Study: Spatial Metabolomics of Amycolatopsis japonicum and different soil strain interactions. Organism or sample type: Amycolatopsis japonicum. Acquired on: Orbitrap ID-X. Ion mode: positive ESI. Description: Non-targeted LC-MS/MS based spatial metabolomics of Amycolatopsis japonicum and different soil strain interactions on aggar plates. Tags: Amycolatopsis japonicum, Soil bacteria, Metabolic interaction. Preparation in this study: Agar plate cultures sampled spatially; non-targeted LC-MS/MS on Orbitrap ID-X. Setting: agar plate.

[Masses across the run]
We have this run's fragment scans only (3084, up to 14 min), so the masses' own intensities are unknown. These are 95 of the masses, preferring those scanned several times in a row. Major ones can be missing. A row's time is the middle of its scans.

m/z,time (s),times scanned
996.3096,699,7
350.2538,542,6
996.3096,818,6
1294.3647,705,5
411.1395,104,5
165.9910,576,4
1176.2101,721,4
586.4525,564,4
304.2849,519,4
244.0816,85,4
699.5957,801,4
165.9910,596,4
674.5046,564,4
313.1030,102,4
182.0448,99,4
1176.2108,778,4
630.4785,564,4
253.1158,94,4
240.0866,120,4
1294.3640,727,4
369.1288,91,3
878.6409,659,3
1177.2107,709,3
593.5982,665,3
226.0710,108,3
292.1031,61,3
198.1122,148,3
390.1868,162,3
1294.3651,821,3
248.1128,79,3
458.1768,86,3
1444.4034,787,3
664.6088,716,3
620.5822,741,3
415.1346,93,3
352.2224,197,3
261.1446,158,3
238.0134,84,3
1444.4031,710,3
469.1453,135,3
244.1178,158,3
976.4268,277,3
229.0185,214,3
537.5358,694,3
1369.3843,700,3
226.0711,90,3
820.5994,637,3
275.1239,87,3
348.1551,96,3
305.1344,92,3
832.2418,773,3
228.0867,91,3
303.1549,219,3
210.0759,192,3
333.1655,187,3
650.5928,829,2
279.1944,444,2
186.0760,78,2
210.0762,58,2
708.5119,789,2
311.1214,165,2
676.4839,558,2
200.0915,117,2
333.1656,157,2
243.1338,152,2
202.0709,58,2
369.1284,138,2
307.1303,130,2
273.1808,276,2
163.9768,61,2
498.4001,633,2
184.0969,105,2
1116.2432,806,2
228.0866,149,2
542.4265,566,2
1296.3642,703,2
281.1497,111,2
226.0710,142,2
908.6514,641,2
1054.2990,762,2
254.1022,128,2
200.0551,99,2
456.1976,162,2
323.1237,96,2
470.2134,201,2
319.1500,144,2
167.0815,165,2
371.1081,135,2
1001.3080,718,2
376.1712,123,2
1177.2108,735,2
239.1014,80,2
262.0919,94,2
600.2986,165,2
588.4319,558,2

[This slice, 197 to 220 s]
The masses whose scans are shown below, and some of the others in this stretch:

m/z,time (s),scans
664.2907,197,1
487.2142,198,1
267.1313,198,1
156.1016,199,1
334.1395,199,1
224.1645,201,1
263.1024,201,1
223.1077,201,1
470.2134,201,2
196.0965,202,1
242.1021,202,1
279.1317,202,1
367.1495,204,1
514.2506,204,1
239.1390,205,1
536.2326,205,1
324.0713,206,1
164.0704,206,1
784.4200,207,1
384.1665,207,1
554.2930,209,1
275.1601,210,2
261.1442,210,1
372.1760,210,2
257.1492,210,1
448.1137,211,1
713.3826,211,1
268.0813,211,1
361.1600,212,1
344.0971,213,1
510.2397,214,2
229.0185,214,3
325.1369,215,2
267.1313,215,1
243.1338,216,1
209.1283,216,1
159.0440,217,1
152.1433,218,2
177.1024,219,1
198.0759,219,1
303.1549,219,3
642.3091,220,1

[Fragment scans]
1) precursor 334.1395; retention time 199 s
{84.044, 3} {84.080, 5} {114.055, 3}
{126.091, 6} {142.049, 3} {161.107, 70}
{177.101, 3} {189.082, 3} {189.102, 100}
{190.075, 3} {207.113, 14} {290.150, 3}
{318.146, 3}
Best ion formula, uncertain: C16H20N3O5+. Estimated probability 0.64.
Assigned peaks:
- 84.080: C5H10N+
- 126.091: C7H12NO+
- 161.107: C10H13N2+
- 189.102: C11H13N2O+
- 207.113: C11H15N2O2+

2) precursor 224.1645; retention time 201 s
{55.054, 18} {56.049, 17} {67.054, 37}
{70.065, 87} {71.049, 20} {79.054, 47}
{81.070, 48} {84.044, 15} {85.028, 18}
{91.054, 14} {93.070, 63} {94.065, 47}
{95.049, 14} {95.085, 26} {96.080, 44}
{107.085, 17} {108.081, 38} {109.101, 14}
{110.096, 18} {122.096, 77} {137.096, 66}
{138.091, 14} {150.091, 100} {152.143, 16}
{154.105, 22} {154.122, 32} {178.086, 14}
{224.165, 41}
Best ion formula, uncertain: C13H22NO2+. Estimated probability 0.56.
Assigned peaks:
- 55.054: C4H7+
- 56.049: C3H6N+
- 67.054: C5H7+
- 70.065: C4H8N+
- 71.049: C4H7O+
- 79.054: C6H7+
- 81.070: C6H9+
- 84.044: C4H6NO+
- 85.028: C4H5O2+
- 91.054: C7H7+
- 93.070: C7H9+
- 94.065: C6H8N+
- 95.049: C6H7O+
- 95.085: C7H11+
- 96.080: C6H10N+
- 107.085: C8H11+
- 108.081: C7H10N+
- 109.101: C8H13+
- 110.096: C7H12N+
- 122.096: C8H12N+
- 137.096: C9H13O+ loss of C4H9NO
- 138.091: C8H12NO+ loss of C5H10O
- 150.091: C9H12NO+ loss of C4H10O
- 152.143: C10H18N+ loss of C3H4O2
- 154.122: C9H16NO+ loss of C4H6O
- 224.165: C13H22NO2+ (precursor)

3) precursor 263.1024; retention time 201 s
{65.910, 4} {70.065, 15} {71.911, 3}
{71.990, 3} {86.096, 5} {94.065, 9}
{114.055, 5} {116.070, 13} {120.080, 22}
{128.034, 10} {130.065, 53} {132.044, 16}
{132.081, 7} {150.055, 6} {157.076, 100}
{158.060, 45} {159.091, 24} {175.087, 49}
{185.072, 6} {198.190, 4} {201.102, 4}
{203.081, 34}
Likely formula C13H14N2O4 ([M+H]+, ion C13H15N2O4+). Estimated probability 0.97.
Assigned peaks:
- 70.065: C4H8N+
- 94.065: C6H8N+
- 114.055: C5H8NO2+
- 116.070: C5H10NO2+
- 120.080: C8H10N+
- 128.034: C5H6NO3+
- 130.065: C9H8N+
- 132.044: C8H6NO+
- 132.081: C9H10N+
- 150.055: C8H8NO2+
- 157.076: C10H9N2+
- 158.060: C10H8NO+
- 159.091: C10H11N2+
- 175.087: C10H11N2O+ loss of C3H4O3
- 201.102: C12H13N2O+ loss of CH2O3
- 203.081: C11H11N2O2+ loss of C2H4O2
Structure candidates for C13H14N2O4 [M+H]+, most likely first:
- CC(=O)N1C(C(=O)O)CC2(O)c3ccccc3NC12 0.33
- 2-acetamido-3-(2-oxo-1,3-dihydroindol-3-yl)propanoic acid, CC(=O)NC(CC1C(=O)Nc2ccccc21)C(=O)O 0.03
- CC(=O)N1c2ccccc2C2(O)CC(C(=O)O)NC12 (in silico) 0.03
- other 0.61

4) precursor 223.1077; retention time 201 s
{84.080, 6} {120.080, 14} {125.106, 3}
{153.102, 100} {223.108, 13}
Likely formula C11H14N2O3 ([M+H]+, ion C11H15N2O3+). Estimated probability 0.91.
Assigned peaks:
- 84.080: C5H10N+
- 120.080: C8H10N+
- 153.102: C8H13N2O+ loss of C3H2O2
- 223.108: C11H15N2O3+ (precursor)

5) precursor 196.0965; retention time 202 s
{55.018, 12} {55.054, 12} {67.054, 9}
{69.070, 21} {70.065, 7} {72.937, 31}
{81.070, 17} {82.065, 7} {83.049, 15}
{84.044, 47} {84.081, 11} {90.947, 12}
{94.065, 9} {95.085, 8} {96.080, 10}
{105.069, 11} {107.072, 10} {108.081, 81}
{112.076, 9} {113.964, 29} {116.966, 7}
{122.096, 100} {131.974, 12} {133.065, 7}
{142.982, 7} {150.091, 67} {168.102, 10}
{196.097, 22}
Ion formula C10H14NO3+; adduct and structure open. Estimated probability 0.98.
Assigned peaks:
- 55.018: C3H3O+
- 55.054: C4H7+
- 67.054: C5H7+
- 69.070: C5H9+
- 70.065: C4H8N+
- 81.070: C6H9+
- 82.065: C5H8N+
- 83.049: C5H7O+
- 84.044: C4H6NO+
- 84.081: C5H10N+
- 94.065: C6H8N+
- 95.085: C7H11+
- 96.080: C6H10N+
- 105.069: C8H9+ loss of C2H5NO3
- 108.081: C7H10N+ loss of C3H4O3
- 112.076: C6H10NO+ loss of C4H4O2
- 122.096: C8H12N+ loss of C2H2O3
- 133.065: C9H9O+ loss of CH5NO2
- 150.091: C9H12NO+ loss of CH2O2
- 168.102: C9H14NO2+ loss of CO
- 196.097: C10H14NO3+ (precursor)

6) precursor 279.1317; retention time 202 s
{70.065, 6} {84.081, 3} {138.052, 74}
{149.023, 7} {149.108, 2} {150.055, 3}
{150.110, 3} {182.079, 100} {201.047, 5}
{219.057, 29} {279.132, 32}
Likely formula C12H20N2O4 ([M+Na]+, ion C12H20N2NaO4+). Estimated probability 0.99.
Assigned peaks:
- 70.065: C4H8N+
- 138.052: C5H9NNaO2+
- 149.023: C8H5O3+
- 182.079: C7H13NNaO3+ loss of C5H7NO
- 279.132: C12H20N2NaO4+ (precursor)
Structure candidates for C12H20N2O4 [M+Na]+, most likely first:
- CC(=O)NC(C(=O)N1CCCC1C(=O)O)C(C)C 0.26
- other 0.74

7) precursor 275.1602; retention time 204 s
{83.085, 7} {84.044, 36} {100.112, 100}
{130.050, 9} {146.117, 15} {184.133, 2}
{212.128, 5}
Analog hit: gamma-Glutamylleucine | CC(C)CC(N=C(O)CCC(N)C(=O)O)C(=O)O | [M+H]+ | delta +14.0157 | +CH2. Likely C12H22N2O5, observed as [M+H]+. Probably one more CH2 (methylated form or homolog); the site is not known. The scaffold is a hypothesis.
Assigned peaks:
- 84.044: C4H6NO+
- 100.112: C6H14N+
- 130.050: C5H8NO3+
- 146.117: C7H16NO2+
- 184.133: C10H18NO2+ loss of C2H5NO3
- 212.128: C11H18NO3+ loss of CH5NO2

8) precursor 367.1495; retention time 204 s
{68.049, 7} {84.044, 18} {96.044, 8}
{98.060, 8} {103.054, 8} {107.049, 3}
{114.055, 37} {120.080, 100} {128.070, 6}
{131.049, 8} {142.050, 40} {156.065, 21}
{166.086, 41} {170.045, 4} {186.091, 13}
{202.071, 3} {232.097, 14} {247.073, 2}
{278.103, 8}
Likely formula C17H22N2O7 ([M+H]+, ion C17H23N2O7+). Estimated probability 0.96.
Assigned peaks:
- 68.049: C4H6N+
- 84.044: C4H6NO+
- 96.044: C5H6NO+
- 98.060: C5H8NO+
- 103.054: C8H7+
- 114.055: C5H8NO2+
- 120.080: C8H10N+
- 128.070: C6H10NO2+
- 131.049: C9H7O+
- 142.050: C6H8NO3+
- 156.065: C7H10NO3+
- 166.086: C9H12NO2+
- 170.045: C7H8NO4+
- 186.091: C12H12NO+
- 232.097: C13H14NO3+
Structure candidates for C17H22N2O7 [M+H]+, most likely first:
- COCC(=O)NC(CCC(=O)NC(Cc1ccccc1)C(=O)O)C(=O)O (in silico) 0.13
- other 0.87

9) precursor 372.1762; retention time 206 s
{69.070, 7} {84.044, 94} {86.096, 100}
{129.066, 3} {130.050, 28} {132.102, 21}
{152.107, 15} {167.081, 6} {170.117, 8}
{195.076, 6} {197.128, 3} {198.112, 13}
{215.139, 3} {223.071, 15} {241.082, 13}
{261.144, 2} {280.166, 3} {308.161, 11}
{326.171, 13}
Ion formula C16H26N3O7+; adduct and structure open. Estimated probability 0.97.
Assigned peaks:
- 69.070: C5H9+
- 84.044: C4H6NO+
- 86.096: C5H12N+
- 130.050: C5H8NO3+
- 132.102: C6H14NO2+
- 152.107: C9H14NO+
- 167.081: C8H11N2O2+
- 170.117: C9H16NO2+
- 195.076: C9H11N2O3+
- 198.112: C10H16NO3+
- 223.071: C10H11N2O4+
- 241.082: C10H13N2O5+
- 308.161: C15H22N3O4+ loss of CH2O2 + H2O
- 326.171: C15H24N3O5+ loss of CH2O2

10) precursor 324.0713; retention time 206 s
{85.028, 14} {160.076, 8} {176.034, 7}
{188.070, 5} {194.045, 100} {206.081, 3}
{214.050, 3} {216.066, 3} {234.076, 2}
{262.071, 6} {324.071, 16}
Ion formula C14H14NO8+; adduct and structure open. Estimated probability 0.97.
Assigned peaks:
- 85.028: C4H5O2+
- 160.076: C10H10NO+
- 176.034: C9H6NO3+
- 188.070: C11H10NO2+
- 194.045: C9H8NO4+
- 262.071: C13H12NO5+ loss of CH2O3
- 324.071: C14H14NO8+ (precursor)

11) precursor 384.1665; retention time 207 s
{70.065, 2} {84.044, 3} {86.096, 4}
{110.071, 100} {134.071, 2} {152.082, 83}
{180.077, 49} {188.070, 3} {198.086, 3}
Likely formula C19H21N5O4 ([M+H]+, ion C19H22N5O4+). Estimated probability 1.00. Likely class: Carboxylic acids and derivatives.
Assigned peaks:
- 110.071: C5H8N3+
- 152.082: C7H10N3O+
- 180.077: C8H10N3O2+
Structure candidates for C19H21N5O4 [M+H]+, most likely first:
- CC(=O)NC(Cc1cnc[nH]1)C(=O)NC(Cc1c[nH]c2ccccc12)C(=O)O (in silico) 0.21
- other 0.79

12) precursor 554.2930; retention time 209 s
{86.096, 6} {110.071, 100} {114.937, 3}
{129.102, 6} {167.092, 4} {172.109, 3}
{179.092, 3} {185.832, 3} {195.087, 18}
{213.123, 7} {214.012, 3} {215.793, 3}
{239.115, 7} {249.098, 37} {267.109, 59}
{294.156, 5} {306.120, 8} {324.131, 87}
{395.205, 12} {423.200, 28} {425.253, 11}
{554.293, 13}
Small ions: 129.102 C6H13N2O+, 110.071 C5H8N3+, 86.096 C5H12N+. Possible markers: 110.071 (histidine immonium).

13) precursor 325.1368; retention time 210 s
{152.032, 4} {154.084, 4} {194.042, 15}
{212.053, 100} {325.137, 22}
Likely formula C13H22N2O6 ([M+Na]+, ion C13H22N2NaO6+). Estimated probability 0.99. Likely class: Carboxylic acids and derivatives.
Assigned peaks:
- 194.042: C7H9NNaO4+
- 212.053: C7H11NNaO5+
- 325.137: C13H22N2NaO6+ (precursor)

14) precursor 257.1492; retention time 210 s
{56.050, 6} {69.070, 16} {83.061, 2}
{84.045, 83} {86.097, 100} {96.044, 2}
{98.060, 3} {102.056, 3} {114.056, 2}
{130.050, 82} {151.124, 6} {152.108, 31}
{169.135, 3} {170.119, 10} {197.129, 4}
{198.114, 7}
Best ion formula, uncertain: C12H21N2O4+. Another ion of the same compound would help confirm this. Estimated probability 0.89.
Assigned peaks:
- 56.050: C3H6N+
- 69.070: C5H9+
- 84.045: C4H6NO+
- 86.097: C5H12N+
- 130.050: C5H8NO3+
- 151.124: C9H15N2+
- 152.108: C9H14NO+
- 197.129: C10H17N2O2+ loss of C2H4O2

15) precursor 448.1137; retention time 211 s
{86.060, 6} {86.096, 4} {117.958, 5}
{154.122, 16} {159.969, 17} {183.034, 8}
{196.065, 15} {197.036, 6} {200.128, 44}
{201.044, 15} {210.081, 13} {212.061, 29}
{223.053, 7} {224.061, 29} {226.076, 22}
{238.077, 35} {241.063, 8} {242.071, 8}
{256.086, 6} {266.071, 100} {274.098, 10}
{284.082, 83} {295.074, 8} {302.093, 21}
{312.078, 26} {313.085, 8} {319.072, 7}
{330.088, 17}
Small ions: 154.122 C9H16NO+, 86.060 C4H8NO+.

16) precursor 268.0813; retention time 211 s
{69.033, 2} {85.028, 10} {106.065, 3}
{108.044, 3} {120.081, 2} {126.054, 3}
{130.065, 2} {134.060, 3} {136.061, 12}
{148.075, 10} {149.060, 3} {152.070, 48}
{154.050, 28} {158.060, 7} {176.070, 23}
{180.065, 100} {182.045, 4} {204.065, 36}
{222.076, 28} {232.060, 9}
[M+H]+ of C12H13NO6; a weak lead is O=C(O)CCc1cc(O)c2n(c1=O)C(C(=O)O)CC2 or something close to it. Estimated probability 0.50.
Assigned peaks:
- 85.028: C4H5O2+
- 148.075: C9H10NO+
- 152.070: C8H10NO2+
- 154.050: C7H8NO3+
- 158.060: C10H8NO+
- 176.070: C10H10NO2+ loss of C2H4O4
- 180.065: C9H10NO3+ loss of C3H4O3
- 182.045: C8H8NO4+ loss of C4H6O2
- 204.065: C11H10NO3+ loss of CH2O2 + H2O
- 222.076: C11H12NO4+ loss of CH2O2
- 232.060: C12H10NO4+ loss of 2 H2O
Structure candidates for C12H13NO6 [M+H]+, most likely first:
- O=C(O)CCc1cc(O)c2n(c1=O)C(C(=O)O)CC2 0.39
- other 0.61

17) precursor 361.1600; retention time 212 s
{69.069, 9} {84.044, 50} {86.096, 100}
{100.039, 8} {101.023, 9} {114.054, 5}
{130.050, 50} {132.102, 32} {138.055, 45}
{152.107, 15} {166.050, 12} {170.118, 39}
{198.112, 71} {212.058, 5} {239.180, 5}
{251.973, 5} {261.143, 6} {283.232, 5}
Likely formula C15H24N2O8 ([M+H]+, ion C15H25N2O8+). Estimated probability 0.92.
Assigned peaks:
- 69.069: C5H9+
- 84.044: C4H6NO+
- 86.096: C5H12N+
- 100.039: C4H6NO2+
- 101.023: C4H5O3+
- 114.054: C5H8NO2+
- 130.050: C5H8NO3+
- 132.102: C6H14NO2+
- 138.055: C7H8NO2+
- 152.107: C9H14NO+
- 166.050: C8H8NO3+
- 170.118: C9H16NO2+
- 198.112: C10H16NO3+
- 261.143: C11H21N2O5+
Structure candidates for C15H24N2O8 [M+H]+, most likely first:
- CC(C)CC(NC(=O)CCC(NC(=O)CCC(=O)O)C(=O)O)C(=O)O (in silico) 0.08
- CCC(C)C(NC(=O)CCC(NC(=O)CCC(=O)O)C(=O)O)C(=O)O (in silico) 0.03
- other 0.89

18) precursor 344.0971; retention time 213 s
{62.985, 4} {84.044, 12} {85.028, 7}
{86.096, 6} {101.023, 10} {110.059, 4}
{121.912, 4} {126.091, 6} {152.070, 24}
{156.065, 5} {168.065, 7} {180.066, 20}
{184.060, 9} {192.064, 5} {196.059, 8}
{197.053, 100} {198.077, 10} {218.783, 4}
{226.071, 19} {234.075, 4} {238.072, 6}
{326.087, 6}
Formula C14H17NO9 ([M+H]+), rings plus double bonds: 7. No structure assigned.
Assigned peaks:
- 84.044: C4H6NO+
- 85.028: C4H5O2+
- 86.096: C5H12N+
- 101.023: C4H5O3+
- 126.091: C7H12NO+
- 152.070: C8H10NO2+
- 156.065: C7H10NO3+
- 168.065: C8H10NO3+
- 180.066: C9H10NO3+
- 184.060: C8H10NO4+
- 196.059: C9H10NO4+
- 198.077: C9H12NO4+
- 226.071: C10H12NO5+
- 234.075: C12H12NO4+
- 326.087: C14H16NO8+ loss of H2O

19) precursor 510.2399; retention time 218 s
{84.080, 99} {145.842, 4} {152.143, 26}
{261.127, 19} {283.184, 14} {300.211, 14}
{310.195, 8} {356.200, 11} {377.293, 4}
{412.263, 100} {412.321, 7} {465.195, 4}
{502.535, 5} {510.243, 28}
Precursor loses H3PO4 to 412.263. Small ions: 152.143 C10H18N+, 84.080 C5H10N+. Possible markers: 84.080 (lysine or pipecolate immonium).

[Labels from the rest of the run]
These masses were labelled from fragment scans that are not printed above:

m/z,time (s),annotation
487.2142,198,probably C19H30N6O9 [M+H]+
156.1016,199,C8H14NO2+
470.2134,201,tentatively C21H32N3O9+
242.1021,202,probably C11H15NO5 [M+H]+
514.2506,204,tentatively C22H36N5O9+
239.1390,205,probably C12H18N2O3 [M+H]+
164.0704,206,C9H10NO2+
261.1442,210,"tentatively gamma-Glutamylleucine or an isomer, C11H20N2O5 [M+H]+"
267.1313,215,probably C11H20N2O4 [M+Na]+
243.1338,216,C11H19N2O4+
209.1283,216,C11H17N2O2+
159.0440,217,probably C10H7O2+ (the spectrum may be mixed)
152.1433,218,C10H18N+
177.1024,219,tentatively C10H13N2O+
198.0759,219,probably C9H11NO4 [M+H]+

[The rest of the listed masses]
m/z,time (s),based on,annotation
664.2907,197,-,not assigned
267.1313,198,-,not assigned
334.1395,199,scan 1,tentatively C16H20N3O5+
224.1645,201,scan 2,tentatively C13H22NO2+
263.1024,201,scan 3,probably C13H14N2O4 [M+H]+
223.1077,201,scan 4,probably C11H14N2O3 [M+H]+
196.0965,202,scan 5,C10H14NO3+
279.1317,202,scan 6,probably C12H20N2O4 [M+Na]+
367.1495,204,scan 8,probably C17H22N2O7 [M+H]+
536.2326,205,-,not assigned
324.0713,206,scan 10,C14H14NO8+
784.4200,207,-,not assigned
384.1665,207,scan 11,probably C19H21N5O4 [M+H]+
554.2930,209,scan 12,not assigned
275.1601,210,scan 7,probably C12H22N2O5 [M+H]+
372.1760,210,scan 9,C16H26N3O7+
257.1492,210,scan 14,tentatively C12H21N2O4+
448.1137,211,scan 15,not assigned
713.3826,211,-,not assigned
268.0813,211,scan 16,"tentatively O=C(O)CCc1cc(O)c2n(c1=O)C(C(=O)O)CC2 or an isomer, C12H13NO6 [M+H]+"
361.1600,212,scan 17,probably C15H24N2O8 [M+H]+
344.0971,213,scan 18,probably C14H17NO9 [M+H]+
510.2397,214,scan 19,not assigned
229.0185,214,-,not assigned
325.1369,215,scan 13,probably C13H22N2O6 [M+Na]+
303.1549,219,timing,probably [M+H]+ of the molecule that gives 325.1369 (C13H22N2O6)
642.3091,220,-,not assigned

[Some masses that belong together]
- At 215 s, 2 masses probably come from one molecule, C13H22N2O6: 325.1369 [M+Na]+ and 303.1549 [M+H]+.